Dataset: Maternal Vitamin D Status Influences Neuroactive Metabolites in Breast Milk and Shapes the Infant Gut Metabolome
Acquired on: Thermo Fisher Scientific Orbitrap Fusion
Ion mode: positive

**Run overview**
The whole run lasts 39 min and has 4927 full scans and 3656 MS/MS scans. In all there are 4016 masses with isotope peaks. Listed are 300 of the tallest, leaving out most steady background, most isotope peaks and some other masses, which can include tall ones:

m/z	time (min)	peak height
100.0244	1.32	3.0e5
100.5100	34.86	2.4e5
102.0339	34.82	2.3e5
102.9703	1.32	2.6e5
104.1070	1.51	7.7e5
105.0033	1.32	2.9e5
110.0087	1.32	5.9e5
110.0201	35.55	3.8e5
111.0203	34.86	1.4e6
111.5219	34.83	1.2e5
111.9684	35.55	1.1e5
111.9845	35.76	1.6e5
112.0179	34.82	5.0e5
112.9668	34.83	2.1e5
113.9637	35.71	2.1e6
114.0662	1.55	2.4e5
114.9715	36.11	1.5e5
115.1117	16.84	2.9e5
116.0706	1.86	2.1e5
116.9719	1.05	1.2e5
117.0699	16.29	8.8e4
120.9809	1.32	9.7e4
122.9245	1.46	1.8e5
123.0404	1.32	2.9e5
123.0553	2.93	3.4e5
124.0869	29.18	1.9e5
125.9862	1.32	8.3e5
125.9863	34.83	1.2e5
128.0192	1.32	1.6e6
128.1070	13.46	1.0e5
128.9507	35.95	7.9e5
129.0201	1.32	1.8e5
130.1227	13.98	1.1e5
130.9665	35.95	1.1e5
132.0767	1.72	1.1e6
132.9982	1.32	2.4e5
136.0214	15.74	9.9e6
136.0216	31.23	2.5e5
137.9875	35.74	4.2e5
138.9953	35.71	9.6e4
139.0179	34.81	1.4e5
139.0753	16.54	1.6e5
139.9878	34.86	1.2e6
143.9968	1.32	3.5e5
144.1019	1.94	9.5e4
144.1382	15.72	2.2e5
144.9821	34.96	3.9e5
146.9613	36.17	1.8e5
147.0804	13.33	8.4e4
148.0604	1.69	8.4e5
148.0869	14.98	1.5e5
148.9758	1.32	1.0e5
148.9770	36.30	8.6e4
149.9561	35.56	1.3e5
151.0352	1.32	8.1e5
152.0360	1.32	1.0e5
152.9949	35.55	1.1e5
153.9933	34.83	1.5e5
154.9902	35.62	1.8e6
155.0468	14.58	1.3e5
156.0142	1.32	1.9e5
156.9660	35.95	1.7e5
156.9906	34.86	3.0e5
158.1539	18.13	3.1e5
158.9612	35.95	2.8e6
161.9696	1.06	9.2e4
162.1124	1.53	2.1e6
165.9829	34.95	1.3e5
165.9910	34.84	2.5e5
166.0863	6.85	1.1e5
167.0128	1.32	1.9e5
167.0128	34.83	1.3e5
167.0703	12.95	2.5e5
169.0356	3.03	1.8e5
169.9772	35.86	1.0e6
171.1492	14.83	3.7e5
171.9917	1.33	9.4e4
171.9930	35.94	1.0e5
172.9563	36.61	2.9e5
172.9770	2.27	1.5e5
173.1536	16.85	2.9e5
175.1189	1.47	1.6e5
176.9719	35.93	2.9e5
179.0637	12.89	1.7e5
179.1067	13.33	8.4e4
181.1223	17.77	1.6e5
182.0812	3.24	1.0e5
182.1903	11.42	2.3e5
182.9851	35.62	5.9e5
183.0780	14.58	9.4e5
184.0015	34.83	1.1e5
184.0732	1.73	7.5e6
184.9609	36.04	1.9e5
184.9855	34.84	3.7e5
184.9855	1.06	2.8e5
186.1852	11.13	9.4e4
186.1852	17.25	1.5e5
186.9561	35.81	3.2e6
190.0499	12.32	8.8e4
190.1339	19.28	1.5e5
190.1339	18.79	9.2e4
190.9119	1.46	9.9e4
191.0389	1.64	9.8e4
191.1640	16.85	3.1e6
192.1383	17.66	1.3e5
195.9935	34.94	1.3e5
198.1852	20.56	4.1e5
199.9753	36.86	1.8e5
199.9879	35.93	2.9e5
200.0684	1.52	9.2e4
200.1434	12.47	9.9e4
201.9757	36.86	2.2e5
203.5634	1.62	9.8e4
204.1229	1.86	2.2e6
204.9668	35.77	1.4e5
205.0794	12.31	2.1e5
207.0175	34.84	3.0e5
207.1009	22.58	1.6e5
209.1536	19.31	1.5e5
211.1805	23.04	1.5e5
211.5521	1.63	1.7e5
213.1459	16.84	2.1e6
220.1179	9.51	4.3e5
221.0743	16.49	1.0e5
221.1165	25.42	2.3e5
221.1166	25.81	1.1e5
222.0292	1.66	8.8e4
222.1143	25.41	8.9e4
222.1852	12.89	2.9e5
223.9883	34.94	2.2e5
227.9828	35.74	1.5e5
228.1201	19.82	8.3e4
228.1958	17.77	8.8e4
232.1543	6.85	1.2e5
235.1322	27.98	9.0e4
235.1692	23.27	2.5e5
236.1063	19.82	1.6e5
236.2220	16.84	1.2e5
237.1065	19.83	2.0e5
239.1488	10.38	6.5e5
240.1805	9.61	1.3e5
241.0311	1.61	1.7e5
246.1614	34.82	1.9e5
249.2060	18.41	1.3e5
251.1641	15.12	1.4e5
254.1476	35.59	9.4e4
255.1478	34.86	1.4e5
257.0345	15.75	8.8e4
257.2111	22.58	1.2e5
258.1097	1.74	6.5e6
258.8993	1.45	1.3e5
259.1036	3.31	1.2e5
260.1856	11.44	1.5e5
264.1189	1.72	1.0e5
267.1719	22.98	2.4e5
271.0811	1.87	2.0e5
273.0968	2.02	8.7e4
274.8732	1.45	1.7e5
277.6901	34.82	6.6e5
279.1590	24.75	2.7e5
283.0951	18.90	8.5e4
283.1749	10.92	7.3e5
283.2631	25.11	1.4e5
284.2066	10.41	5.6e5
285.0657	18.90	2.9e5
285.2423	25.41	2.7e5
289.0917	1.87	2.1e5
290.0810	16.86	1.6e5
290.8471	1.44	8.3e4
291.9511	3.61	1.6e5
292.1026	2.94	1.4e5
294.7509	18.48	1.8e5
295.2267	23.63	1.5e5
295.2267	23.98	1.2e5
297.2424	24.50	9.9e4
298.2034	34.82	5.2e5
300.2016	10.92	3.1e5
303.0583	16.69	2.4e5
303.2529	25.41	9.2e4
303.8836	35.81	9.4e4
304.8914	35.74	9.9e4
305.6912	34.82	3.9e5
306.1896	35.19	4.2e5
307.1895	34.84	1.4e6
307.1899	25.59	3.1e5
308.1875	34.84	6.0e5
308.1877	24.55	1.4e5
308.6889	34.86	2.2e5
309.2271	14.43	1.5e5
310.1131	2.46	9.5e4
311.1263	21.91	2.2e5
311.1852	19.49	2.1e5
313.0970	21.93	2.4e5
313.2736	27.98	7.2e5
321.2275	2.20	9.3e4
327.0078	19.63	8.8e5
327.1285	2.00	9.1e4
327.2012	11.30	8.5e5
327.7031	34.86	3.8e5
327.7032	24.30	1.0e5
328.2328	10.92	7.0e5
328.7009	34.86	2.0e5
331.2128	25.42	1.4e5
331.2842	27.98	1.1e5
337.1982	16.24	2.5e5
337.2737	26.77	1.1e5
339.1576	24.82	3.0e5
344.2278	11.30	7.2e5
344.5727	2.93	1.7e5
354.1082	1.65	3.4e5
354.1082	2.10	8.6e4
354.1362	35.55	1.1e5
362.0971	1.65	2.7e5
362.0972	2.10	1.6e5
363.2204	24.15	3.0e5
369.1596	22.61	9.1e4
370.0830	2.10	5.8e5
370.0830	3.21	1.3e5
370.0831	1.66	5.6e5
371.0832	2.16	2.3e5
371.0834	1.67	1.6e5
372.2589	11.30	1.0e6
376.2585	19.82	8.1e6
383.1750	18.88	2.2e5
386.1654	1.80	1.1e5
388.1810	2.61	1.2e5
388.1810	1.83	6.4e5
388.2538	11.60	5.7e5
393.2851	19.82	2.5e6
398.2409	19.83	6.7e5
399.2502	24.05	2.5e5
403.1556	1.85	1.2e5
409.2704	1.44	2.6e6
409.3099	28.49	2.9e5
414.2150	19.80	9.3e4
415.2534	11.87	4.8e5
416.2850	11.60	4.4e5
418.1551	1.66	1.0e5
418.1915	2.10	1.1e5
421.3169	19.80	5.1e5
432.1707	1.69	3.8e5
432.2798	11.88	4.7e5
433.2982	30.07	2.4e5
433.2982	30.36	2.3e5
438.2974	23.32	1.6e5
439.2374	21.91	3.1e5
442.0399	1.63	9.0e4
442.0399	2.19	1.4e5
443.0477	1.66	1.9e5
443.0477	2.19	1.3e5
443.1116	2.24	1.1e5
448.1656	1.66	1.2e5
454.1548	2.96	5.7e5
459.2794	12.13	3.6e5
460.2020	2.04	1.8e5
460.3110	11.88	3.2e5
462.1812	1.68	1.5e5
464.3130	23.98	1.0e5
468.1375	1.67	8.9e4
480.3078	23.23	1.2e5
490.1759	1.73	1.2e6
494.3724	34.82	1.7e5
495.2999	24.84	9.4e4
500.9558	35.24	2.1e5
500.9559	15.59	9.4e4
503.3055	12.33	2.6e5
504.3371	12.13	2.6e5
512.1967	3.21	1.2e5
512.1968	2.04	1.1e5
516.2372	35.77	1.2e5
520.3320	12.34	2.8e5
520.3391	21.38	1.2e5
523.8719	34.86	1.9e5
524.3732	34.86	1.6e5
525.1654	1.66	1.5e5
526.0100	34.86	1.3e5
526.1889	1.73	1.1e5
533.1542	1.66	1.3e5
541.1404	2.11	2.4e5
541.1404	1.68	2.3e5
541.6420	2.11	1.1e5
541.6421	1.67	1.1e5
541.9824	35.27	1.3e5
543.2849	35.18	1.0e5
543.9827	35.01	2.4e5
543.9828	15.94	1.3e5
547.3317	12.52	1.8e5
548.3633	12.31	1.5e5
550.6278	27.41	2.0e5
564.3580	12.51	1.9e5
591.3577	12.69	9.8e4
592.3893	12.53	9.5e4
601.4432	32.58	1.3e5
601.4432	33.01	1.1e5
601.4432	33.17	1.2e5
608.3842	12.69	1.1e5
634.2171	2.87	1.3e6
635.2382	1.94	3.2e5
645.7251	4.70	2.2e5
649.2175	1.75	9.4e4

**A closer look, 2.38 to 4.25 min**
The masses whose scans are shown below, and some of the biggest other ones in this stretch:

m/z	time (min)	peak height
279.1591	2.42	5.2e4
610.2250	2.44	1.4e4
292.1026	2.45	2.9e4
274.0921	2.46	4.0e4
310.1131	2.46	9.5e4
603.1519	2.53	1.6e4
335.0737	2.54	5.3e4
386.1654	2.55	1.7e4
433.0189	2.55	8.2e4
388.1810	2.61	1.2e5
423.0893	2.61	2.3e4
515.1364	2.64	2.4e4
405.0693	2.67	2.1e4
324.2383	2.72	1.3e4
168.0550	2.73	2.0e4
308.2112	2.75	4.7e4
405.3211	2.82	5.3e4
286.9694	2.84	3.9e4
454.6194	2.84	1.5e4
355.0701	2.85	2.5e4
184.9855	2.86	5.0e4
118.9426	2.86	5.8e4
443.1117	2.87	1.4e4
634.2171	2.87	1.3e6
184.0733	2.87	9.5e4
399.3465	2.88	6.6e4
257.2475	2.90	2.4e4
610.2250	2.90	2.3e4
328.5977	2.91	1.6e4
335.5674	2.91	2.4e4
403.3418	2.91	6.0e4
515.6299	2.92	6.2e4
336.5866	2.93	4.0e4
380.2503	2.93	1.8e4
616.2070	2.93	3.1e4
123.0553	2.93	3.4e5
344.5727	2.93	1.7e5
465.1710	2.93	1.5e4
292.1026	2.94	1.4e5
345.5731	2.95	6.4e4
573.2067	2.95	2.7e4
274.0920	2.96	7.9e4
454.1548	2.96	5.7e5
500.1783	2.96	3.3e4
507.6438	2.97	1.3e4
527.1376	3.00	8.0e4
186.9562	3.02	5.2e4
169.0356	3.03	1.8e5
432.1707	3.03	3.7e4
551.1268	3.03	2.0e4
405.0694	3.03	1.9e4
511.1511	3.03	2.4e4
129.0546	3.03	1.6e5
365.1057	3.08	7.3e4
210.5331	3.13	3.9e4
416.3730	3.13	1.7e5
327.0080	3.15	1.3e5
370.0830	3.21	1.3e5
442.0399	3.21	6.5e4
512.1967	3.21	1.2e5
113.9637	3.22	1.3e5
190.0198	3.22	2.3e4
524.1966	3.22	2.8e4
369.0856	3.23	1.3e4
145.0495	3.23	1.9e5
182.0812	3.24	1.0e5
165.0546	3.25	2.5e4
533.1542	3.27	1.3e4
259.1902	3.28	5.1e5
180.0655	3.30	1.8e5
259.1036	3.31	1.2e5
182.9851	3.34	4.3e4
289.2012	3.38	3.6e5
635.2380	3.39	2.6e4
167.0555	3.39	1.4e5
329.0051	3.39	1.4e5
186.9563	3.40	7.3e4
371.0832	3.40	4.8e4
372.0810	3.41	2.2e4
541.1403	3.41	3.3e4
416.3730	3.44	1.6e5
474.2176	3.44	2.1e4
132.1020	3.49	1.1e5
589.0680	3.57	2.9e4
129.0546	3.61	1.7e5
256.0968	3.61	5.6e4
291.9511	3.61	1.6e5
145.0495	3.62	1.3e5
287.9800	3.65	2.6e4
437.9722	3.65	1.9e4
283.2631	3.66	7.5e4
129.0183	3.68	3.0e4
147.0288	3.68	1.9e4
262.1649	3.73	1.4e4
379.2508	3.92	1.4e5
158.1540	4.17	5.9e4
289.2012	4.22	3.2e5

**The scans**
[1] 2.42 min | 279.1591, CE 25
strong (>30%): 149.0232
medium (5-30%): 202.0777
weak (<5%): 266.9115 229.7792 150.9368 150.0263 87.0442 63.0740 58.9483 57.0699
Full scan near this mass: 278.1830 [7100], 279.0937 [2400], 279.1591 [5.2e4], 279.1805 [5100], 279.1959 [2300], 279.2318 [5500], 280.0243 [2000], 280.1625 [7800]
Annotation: Fragment formulas: 149.0232 C8H5O3+, 57.0699 C4H9+. Ion C16H23O4+, likely [M+H]+ of C16H22O4; structure open. (p = 0.97) Likely class: Benzene and substituted derivatives.

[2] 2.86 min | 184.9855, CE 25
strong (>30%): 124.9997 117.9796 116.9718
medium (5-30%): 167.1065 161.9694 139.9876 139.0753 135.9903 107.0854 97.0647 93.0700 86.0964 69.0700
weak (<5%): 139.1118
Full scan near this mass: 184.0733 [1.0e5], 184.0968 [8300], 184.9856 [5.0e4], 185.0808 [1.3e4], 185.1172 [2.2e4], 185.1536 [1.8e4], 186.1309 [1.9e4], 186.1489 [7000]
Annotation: Reads as inorganic or metal-containing ion. (p = 0.80) The spectrum may be mixed.

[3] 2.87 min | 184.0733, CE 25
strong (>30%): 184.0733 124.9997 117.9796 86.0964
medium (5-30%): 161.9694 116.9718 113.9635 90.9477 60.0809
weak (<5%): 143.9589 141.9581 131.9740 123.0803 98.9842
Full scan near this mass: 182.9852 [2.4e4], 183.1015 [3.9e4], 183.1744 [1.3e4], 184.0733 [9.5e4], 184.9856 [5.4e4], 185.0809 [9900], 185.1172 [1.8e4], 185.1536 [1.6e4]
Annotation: Peaks explained: 124.9997 C2H6O4P+, 86.0964 C5H12N+. The ion is C5H15NO4P+.

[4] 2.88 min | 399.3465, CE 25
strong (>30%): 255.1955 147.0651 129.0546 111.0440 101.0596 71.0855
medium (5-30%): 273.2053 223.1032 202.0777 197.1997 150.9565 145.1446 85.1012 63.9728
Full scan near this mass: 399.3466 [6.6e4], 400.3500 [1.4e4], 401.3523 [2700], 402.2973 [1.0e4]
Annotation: Fragment formulas: 129.0546 C6H9O3+, 111.0440 C6H7O2+. Ion C24H47O4+, likely [M+H]+ of C24H46O4; structure open. (p = 0.99). Likely class: Fatty Acyls.
Structure candidates for C24H46O4 [M+H]+, most likely first:
  bis(7-methyloctyl) hexanedioate, CC(C)CCCCCCOC(=O)CCCCC(=O)OCCCCCCC(C)C, p=21%
  bis(3,5,5-trimethylhexyl) hexanedioate, CC(CCOC(=O)CCCCC(=O)OCCC(C)CC(C)(C)C)CC(C)(C)C, p=5%
  not listed, p=74%

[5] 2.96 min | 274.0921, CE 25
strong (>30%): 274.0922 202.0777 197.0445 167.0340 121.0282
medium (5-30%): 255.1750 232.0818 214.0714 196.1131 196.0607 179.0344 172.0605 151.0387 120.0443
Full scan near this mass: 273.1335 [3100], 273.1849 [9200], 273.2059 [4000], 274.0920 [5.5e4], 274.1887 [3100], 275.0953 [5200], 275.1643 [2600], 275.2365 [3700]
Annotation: [M+H-2H2O]+ of C11H19NO9; best candidate, uncertain: N-acetylneuraminate, CC(=O)NC1C(O)CC(O)(C(=O)O)OC1C(O)C(O)CO. (p = 0.58). Likely class: Organooxygen compounds.
Structure candidates, most likely first:
  N-acetylneuraminate, CC(=O)NC1C(O)CC(O)(C(=O)O)OC1C(O)C(O)CO as [M+H-2H2O]+, p=58%
  5-N-Acetyl-2-deoxy-2,3-didehydro-neuraminic acid, CC(=O)NC1C(O)C=C(C(=O)O)OC1C(O)C(O)CO as [M+H-H2O]+, p=18%
  CC(=O)NC1C2CC(O)(OC1C(O)C(O)CO)C(=O)O2 as [M+H-H2O]+, p=4%
  not listed, p=20%

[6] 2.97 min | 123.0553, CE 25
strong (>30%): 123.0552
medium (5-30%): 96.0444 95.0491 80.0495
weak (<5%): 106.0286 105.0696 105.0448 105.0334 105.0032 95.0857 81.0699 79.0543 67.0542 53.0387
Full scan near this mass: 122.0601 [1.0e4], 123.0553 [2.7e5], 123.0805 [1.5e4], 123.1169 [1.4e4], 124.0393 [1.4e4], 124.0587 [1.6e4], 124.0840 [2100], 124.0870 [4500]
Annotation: Likely Nicotinamide, NC(=O)c1cccnc1 (C6H6N2O, [M+H]+). (p = 0.82). Likely class: Pyridines and derivatives.
Structure candidates for C6H6N2O [M+H]+, most likely first:
  Nicotinamide, NC(=O)c1cccnc1, p=82%
  not listed, p=18%

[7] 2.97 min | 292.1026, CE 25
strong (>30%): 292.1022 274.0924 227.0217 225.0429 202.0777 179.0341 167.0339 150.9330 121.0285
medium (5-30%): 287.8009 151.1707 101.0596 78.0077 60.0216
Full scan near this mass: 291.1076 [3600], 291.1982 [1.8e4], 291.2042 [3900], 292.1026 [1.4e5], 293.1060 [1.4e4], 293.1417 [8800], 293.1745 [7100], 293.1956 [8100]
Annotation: The ion is C11H18NO8+.

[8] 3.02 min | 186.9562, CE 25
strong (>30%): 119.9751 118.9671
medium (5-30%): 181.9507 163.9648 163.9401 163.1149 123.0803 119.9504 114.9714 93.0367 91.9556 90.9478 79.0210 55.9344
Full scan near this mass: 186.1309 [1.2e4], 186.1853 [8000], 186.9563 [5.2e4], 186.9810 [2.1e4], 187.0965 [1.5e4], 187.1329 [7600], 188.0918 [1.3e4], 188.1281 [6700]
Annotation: Reads as inorganic or metal-containing ion. (p = 0.80) The spectrum may be mixed.

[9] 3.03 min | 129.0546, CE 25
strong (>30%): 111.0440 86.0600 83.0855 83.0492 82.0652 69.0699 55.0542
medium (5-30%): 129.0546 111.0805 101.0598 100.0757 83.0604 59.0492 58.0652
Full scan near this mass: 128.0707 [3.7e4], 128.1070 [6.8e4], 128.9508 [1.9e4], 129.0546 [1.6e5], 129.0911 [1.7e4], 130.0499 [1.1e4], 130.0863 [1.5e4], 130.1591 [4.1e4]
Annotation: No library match. No confident formula. Losses from the precursor: H2O to 111.0440, CO to 101.0598, CH2O2 to 83.0492, C2H2O3 to 55.0542. Small ions: 111.0440 C6H7O2+, 83.0604 C4H7N2+, 83.0492 C5H7O+, 69.0699 C5H9+, 55.0542 C4H7+.

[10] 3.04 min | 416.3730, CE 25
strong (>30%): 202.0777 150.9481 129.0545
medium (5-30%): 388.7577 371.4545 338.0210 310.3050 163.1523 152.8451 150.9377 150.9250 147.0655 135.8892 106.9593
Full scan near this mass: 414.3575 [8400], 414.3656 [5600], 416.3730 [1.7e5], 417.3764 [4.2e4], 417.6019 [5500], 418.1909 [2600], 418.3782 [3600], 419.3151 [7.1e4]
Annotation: Best ion formula, uncertain: C24H50NO4+. Some main peaks are unassigned, so the spectrum may be mixed.

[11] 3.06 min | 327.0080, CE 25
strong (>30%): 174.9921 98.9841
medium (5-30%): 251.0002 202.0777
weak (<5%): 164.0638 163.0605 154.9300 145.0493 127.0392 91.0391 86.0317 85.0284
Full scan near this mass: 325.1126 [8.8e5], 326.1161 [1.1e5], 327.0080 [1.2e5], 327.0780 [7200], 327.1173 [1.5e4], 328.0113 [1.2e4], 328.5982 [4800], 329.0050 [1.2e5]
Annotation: Best ion formula, uncertain: C9H19Cl3O4P+. (p = 0.80).
Structure candidates for C9H18Cl3O4P [M+H]+, most likely first:
  Tris(2-chloropropyl) phosphate, CC(Cl)COP(=O)(OCC(C)Cl)OCC(C)Cl, p=21%
  Tris(1-chloro-2-propyl)phosphate, CC(CCl)OP(=O)(OC(C)CCl)OC(C)CCl, p=17%
  bis(1-chloropropan-2-yl) 2-chloropropyl phosphate, CC(Cl)COP(=O)(OC(C)CCl)OC(C)CCl, p=6%
  1-chloropropan-2-yl bis(2-chloropropyl) phosphate, CC(Cl)COP(=O)(OCC(C)Cl)OC(C)CCl, p=4%
  Tris(3-chloropropyl) phosphate, O=P(OCCCCl)(OCCCCl)OCCCCl, p=4%
  not listed, p=48%

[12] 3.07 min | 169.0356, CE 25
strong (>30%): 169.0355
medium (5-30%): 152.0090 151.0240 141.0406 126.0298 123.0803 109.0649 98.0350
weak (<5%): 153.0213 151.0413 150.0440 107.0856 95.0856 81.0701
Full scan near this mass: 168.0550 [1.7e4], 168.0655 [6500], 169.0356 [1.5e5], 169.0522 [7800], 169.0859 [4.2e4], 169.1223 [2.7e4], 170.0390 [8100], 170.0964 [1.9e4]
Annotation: Likely Uric acid, O=c1[nH]c(=O)c2[nH]c(O)nc2[nH]1 (C5H4N4O3, [M+H]+). (p = 0.82). Likely class: Imidazopyrimidines. A better scan would help confirm this.
Structure candidates for C5H4N4O3 [M+H]+, most likely first:
  Uric acid, O=c1[nH]c(=O)c2[nH]c(O)nc2[nH]1, p=82%
  2,4-dihydro-1H-pyrazolo[4,3-d]pyrimidine-3,5,7-trione, O=c1[nH]c(=O)c2[nH][nH]c(=O)c2[nH]1, p=4%
  not listed, p=14%

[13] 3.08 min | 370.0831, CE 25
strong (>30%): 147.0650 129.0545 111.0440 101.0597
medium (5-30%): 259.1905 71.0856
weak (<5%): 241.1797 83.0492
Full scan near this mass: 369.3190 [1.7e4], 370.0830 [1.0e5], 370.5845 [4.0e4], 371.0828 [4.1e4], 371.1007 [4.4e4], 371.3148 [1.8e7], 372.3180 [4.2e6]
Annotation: Reads as magnesium adduct ion (MgC10H20NO12+). (p = 0.51)

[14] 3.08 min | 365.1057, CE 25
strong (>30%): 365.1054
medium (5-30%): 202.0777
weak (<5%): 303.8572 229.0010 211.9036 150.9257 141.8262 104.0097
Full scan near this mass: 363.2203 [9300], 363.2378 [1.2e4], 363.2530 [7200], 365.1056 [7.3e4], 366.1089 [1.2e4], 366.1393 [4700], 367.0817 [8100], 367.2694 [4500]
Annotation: Best ion formula, uncertain: C12H22NaO11+. Another ion of the same compound would help confirm this.

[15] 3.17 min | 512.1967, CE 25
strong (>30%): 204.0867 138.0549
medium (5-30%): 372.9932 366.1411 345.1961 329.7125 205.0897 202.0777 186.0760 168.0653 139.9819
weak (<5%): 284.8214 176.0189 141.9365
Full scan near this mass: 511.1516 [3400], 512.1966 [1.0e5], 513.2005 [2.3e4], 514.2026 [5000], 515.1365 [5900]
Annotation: Fragments: 204.0867 C8H14NO5+, 138.0549 C7H8NO2+. Tentatively globo-H, CC(=O)NC1C(O)OC(CO)C(O)C1OC1OC(CO)C(O)C(O)C1OC1OC(C)C(O)C(O)C1O or a related isomer (C20H35NO15, [M+H-H2O]+). (p = 0.52). Likely class: Organooxygen compounds.
Structure candidates for C20H35NO15 [M+H-H2O]+, most likely first:
  globo-H, CC(=O)NC1C(O)OC(CO)C(O)C1OC1OC(CO)C(O)C(O)C1OC1OC(C)C(O)C(O)C1O, p=18%
  Glycan Le-X Trisaccharide, CC(=O)NC1C(O)OC(CO)C(OC2OC(CO)C(O)C(O)C2O)C1OC1OC(C)C(O)C(O)C1O, p=8%
  Glycan Le-A Trisaccharide, CC(=O)NC1C(O)OC(CO)C(OC2OC(C)C(O)C(O)C2O)C1OC1OC(CO)C(O)C(O)C1O, p=6%
  not listed, p=68%

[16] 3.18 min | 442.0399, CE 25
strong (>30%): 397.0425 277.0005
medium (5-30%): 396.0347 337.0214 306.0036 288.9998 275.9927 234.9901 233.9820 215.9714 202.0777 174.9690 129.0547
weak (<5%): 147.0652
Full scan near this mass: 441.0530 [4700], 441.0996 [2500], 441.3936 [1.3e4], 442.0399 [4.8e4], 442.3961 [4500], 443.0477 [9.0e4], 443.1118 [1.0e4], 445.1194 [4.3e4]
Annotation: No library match. Ranked ion formulas (unconfirmed): C12H16N3O13S+, score 0.33. Losses from the precursor: CH2O2 to 396.0347. Small ions: 129.0547 C6H9O3+.

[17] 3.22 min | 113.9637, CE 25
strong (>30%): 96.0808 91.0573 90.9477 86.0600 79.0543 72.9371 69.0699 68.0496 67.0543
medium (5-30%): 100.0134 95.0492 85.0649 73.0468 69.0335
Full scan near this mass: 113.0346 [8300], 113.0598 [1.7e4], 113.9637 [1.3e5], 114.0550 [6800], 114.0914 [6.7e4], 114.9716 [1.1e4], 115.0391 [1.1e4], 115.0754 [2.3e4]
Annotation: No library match. No confident formula.

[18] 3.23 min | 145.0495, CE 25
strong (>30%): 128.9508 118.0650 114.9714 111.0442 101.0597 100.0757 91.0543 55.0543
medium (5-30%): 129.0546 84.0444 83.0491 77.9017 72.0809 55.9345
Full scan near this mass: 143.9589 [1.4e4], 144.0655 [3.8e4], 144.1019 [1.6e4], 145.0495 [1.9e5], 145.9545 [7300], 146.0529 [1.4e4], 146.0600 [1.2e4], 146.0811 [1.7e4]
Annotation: Fragments: 101.0597 C5H9O2+, 83.0491 C5H7O+, 55.0543 C4H7+. Best ion formula, uncertain: C6H9O4+. Some main peaks are unassigned, so the spectrum may be mixed.

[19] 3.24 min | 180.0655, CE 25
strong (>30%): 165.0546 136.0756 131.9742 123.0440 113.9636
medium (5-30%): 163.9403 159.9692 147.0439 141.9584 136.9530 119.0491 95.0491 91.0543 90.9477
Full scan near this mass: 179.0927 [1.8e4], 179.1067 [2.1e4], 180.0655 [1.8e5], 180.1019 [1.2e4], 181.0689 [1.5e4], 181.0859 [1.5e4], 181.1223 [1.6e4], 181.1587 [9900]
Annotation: The ion is C9H10NO3+. A better scan would help confirm this.

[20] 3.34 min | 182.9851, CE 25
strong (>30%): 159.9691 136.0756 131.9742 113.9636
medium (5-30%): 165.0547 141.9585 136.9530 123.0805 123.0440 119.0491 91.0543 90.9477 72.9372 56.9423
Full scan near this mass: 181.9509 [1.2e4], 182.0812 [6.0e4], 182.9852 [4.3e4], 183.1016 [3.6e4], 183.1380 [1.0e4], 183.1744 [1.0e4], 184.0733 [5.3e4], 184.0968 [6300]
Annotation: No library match. No confident formula. The spectrum may be mixed.

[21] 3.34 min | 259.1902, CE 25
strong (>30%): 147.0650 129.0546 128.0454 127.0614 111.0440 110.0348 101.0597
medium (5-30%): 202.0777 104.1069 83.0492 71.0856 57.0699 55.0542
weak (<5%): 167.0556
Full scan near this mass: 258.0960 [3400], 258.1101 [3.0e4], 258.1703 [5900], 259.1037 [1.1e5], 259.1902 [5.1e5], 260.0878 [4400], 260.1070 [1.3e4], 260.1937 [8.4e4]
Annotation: Likely Mono(2-ethylhexyl) adipate, CCCCC(CC)COC(=O)CCCCC(=O)O or a close isomer (C14H26O4, [M+H]+). (p = 0.78). Likely class: Fatty Acyls.
Structure candidates for C14H26O4 [M+H]+, most likely first:
  Mono(2-ethylhexyl) adipate, CCCCC(CC)COC(=O)CCCCC(=O)O, p=19%
  Diisobutyl adipate, CC(C)COC(=O)CCCCC(=O)OCC(C)C, p=4%
  not listed, p=77%

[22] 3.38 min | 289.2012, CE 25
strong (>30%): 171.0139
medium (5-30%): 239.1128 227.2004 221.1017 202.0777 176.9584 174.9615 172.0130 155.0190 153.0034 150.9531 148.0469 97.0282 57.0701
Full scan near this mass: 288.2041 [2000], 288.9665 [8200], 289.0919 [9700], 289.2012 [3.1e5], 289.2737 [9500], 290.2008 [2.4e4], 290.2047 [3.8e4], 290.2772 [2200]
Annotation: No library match. No confident formula. Small ions: 57.0701 C4H9+.

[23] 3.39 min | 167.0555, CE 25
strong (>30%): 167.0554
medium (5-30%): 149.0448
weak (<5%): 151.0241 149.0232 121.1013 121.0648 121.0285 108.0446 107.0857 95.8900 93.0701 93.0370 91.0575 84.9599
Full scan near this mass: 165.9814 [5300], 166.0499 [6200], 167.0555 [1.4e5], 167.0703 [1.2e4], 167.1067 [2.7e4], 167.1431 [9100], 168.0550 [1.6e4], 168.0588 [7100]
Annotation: Reads as siloxane background ion. (p = 0.95)

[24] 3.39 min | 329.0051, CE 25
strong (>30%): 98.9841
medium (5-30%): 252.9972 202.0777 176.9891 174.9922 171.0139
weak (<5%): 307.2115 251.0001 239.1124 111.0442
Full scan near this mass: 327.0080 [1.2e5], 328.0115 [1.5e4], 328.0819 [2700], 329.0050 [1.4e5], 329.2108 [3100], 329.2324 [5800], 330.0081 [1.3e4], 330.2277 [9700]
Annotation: Best ion formula, uncertain: C9H19Cl3O4P+. What was isolated is the M+2 isotope of that ion. (p = 0.72)

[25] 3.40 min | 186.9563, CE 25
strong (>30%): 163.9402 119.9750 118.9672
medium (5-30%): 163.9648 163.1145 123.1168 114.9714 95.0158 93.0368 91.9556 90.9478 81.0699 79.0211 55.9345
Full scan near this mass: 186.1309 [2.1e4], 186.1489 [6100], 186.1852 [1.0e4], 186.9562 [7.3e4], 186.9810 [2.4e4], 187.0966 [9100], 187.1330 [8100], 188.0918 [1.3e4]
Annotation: Reads as inorganic or metal-containing ion. (p = 0.80)

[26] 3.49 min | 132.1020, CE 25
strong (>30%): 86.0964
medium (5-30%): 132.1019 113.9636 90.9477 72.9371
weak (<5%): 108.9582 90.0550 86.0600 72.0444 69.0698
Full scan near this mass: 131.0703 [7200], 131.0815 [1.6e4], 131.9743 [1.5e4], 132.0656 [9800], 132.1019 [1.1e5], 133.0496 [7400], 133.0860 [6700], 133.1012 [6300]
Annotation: Tentatively Isoleucine, CCC(C)C(N)C(=O)O or a related isomer (C6H13NO2, [M+H]+). (p = 0.60) Likely class: Carboxylic acids and derivatives.

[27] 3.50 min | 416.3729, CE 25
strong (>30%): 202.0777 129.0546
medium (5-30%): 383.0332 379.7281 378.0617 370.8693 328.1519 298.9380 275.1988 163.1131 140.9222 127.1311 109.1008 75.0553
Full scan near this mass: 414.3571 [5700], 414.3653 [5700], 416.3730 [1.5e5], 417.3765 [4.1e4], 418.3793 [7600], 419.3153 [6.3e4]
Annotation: Best ion formula, uncertain: C24H50NO4+. Some main peaks are unassigned, so the spectrum may be mixed.

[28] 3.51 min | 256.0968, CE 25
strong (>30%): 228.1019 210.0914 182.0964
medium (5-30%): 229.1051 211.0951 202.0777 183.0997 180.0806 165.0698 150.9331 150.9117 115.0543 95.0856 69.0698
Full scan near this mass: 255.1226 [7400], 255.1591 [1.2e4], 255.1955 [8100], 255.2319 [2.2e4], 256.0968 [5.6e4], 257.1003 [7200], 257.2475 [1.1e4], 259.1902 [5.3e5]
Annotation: Ion C15H14NO3+, likely [M+H]+ of C15H13NO3; structure open. (p = 0.78).
Structure candidates for C15H13NO3 [M+H]+, most likely first:
  O=Cc1ccc2n1C(Cc1ccccc1)C(=O)OC2, p=16%
  not listed, p=84%

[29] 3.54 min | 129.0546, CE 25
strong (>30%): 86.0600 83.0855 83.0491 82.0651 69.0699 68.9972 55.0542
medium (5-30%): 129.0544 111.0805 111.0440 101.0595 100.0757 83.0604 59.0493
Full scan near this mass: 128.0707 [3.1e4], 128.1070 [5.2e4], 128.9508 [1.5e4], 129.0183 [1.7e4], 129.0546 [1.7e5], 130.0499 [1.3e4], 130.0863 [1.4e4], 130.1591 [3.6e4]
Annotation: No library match. No confident formula. Losses from the precursor: H2O to 111.0440, CO to 101.0595, CH2O2 to 83.0491, C2H2O3 to 55.0542. Small ions: 111.0440 C6H7O2+, 101.0595 C5H9O2+, 83.0491 C5H7O+, 69.0699 C5H9+, 55.0542 C4H7+.

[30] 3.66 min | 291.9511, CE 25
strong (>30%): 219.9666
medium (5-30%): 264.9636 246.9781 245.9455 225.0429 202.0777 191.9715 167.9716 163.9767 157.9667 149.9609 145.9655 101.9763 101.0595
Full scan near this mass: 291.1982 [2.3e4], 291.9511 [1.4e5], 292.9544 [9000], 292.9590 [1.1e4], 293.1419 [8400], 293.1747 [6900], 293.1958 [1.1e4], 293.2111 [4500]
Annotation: Reads as inorganic or metal-containing ion. (p = 0.80)

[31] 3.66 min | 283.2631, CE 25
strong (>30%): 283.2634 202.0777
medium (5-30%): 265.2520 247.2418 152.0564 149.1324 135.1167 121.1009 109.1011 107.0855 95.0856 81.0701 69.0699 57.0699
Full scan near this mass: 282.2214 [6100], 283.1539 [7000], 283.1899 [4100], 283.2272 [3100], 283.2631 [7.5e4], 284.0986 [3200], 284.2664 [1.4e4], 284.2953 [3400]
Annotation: Peaks explained: 265.2520 C18H33O+, 121.1009 C9H13+, 109.1011 C8H13+, 95.0856 C7H11+. Ion C18H35O2+, likely [M+H]+ of C18H34O2; structure open. (p = 0.95).
Structure candidates for C18H34O2 [M+H]+, most likely first:
  CC1(C)CC(C)(C)CC(O)(C2CC(C)(C)OC2(C)C)C1, p=4%
  CC1(C)CC(C2CC(C(C)(C)C)CCC2O)C(C)(C)O1, p=3%
  CC(C)CCCC(C)C1CCC2C(O)C(O)CCC12C, p=3%
  not listed, p=90%

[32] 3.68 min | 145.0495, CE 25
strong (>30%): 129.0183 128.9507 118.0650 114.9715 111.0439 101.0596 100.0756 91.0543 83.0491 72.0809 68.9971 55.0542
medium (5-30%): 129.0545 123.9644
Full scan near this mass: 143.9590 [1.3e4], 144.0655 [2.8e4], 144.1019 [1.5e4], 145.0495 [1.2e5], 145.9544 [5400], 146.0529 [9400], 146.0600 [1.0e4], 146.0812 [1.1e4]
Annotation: Best ion formula, uncertain: C6H9O4+.

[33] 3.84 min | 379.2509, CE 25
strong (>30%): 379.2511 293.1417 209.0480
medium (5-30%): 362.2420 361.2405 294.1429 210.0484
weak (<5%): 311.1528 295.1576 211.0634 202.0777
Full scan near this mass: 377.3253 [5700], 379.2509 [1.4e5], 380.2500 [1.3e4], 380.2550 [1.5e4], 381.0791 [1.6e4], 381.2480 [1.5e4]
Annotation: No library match. Ranked ion formulas (unconfirmed): C19H39O5S+, score 0.89. Top candidate: [M+H]+ of C19H38O5S. Losses from the precursor: H2O to 361.2405.

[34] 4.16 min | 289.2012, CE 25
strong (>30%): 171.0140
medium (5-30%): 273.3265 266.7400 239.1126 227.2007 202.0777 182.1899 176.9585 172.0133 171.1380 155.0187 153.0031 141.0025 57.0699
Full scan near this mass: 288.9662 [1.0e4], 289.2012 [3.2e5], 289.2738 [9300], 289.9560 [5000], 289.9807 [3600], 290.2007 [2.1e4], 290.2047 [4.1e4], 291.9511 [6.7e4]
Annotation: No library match. No confident formula. Small ions: 171.1380 C10H19O2+, 57.0699 C4H9+.

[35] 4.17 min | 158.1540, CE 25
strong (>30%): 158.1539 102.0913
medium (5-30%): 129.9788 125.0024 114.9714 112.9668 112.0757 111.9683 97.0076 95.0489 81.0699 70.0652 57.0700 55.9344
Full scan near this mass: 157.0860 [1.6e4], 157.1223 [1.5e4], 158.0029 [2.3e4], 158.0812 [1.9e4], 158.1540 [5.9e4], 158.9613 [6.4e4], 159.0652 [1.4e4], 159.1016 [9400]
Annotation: Best ion formula, uncertain: C9H20NO+.

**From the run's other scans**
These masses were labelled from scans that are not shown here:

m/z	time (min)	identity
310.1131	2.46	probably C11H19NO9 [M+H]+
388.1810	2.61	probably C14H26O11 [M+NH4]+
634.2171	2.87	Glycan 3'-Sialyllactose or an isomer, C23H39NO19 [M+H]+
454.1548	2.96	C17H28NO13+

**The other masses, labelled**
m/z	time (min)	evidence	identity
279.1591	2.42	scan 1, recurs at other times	probably C16H22O4 [M+H]+ (perhaps background, or a peak's tail)
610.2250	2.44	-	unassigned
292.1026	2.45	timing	probably [M+H-H2O]+ of the molecule that gives 310.1131 (C11H19NO9)
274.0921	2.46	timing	probably [M+H-2H2O]+ of the molecule that gives 310.1131 (C11H19NO9)
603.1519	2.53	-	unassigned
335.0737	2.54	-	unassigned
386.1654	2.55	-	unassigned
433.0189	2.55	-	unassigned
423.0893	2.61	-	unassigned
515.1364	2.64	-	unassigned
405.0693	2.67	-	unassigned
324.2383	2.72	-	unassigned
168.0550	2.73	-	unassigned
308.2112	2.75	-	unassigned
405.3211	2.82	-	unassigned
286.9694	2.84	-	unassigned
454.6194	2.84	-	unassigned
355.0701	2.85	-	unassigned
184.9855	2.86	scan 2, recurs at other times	probably an inorganic or metal-containing ion (perhaps background, or a peak's tail)
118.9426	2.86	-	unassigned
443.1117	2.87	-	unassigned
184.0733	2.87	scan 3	probably C5H15NO4P+
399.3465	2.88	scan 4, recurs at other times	probably C24H46O4 [M+H]+ (perhaps background, or a peak's tail)
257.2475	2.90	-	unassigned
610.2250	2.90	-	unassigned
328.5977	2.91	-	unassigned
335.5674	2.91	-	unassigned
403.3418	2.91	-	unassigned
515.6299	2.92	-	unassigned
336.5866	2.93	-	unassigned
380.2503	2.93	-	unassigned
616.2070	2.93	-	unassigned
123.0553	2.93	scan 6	likely Nicotinamide, C6H6N2O [M+H]+
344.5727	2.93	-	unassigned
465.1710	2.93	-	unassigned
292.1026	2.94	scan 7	probably C11H18NO8+
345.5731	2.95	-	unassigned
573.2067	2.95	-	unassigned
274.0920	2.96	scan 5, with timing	tentatively N-acetylneuraminate, C11H19NO9 [M+H-2H2O]+, though it may just be an in-source fragment of the molecule that gives 292.1026 (C11H18NO8+)
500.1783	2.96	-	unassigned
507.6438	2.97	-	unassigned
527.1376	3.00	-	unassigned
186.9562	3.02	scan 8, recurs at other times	probably an inorganic or metal-containing ion (perhaps background, or a peak's tail)
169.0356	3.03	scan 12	likely Uric acid, C5H4N4O3 [M+H]+
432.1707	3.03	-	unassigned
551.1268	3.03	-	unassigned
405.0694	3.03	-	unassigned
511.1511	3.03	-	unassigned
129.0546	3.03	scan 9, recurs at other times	unassigned (perhaps background, or a peak's tail)
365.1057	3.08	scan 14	tentatively C12H22NaO11+
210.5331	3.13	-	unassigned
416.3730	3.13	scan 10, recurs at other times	tentatively C24H50NO4+ (the spectrum may be mixed) (perhaps background, or a peak's tail)
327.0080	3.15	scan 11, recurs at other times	tentatively C9H19Cl3O4P+ (perhaps background, or a peak's tail)
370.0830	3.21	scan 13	probably a magnesium adduct ion
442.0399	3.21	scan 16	unassigned
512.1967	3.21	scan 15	tentatively globo-H or an isomer, C20H35NO15 [M+H-H2O]+
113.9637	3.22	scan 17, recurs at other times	unassigned (perhaps background, or a peak's tail)
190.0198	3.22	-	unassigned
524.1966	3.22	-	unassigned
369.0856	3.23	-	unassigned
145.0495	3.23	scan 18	tentatively C6H9O4+ (the spectrum may be mixed)
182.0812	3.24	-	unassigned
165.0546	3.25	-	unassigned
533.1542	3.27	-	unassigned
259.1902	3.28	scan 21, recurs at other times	likely Mono(2-ethylhexyl) adipate or an isomer, C14H26O4 [M+H]+, usually a lab contaminant (perhaps background, or a peak's tail)
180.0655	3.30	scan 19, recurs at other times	probably C9H10NO3+ (perhaps background, or a peak's tail)
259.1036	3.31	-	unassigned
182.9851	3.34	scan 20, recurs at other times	unassigned (perhaps background, or a peak's tail)
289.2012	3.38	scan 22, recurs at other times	unassigned (perhaps background, or a peak's tail)
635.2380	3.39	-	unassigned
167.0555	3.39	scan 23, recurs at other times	probably a siloxane background ion (perhaps background, or a peak's tail)
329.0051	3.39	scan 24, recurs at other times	perhaps an isotope peak of C9H19Cl3O4P+ (perhaps background, or a peak's tail)
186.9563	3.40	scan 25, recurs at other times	probably an inorganic or metal-containing ion (perhaps background, or a peak's tail)
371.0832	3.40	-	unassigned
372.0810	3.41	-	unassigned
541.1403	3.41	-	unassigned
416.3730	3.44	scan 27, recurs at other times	tentatively C24H50NO4+ (the spectrum may be mixed) (perhaps background, or a peak's tail)
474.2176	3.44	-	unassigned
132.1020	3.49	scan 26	tentatively Isoleucine or an isomer, C6H13NO2 [M+H]+
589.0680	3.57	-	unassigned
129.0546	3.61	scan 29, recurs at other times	unassigned (perhaps background, or a peak's tail)
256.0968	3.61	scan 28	probably C15H13NO3 [M+H]+
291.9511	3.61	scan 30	probably an inorganic or metal-containing ion
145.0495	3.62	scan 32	tentatively C6H9O4+
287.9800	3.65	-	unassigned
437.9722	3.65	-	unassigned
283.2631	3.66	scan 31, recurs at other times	probably C18H34O2 [M+H]+ (perhaps background, or a peak's tail)
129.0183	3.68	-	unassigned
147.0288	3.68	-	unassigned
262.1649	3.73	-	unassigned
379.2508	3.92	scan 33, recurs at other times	unassigned (perhaps background, or a peak's tail)
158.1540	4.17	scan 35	tentatively C9H20NO+
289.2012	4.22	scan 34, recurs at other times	unassigned (perhaps background, or a peak's tail)

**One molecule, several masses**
- At 2.46 min, 3 masses probably come from one molecule, C11H19NO9: 310.1131 [M+H]+, 292.1026 [M+H-H2O]+ and 274.0921 [M+H-2H2O]+.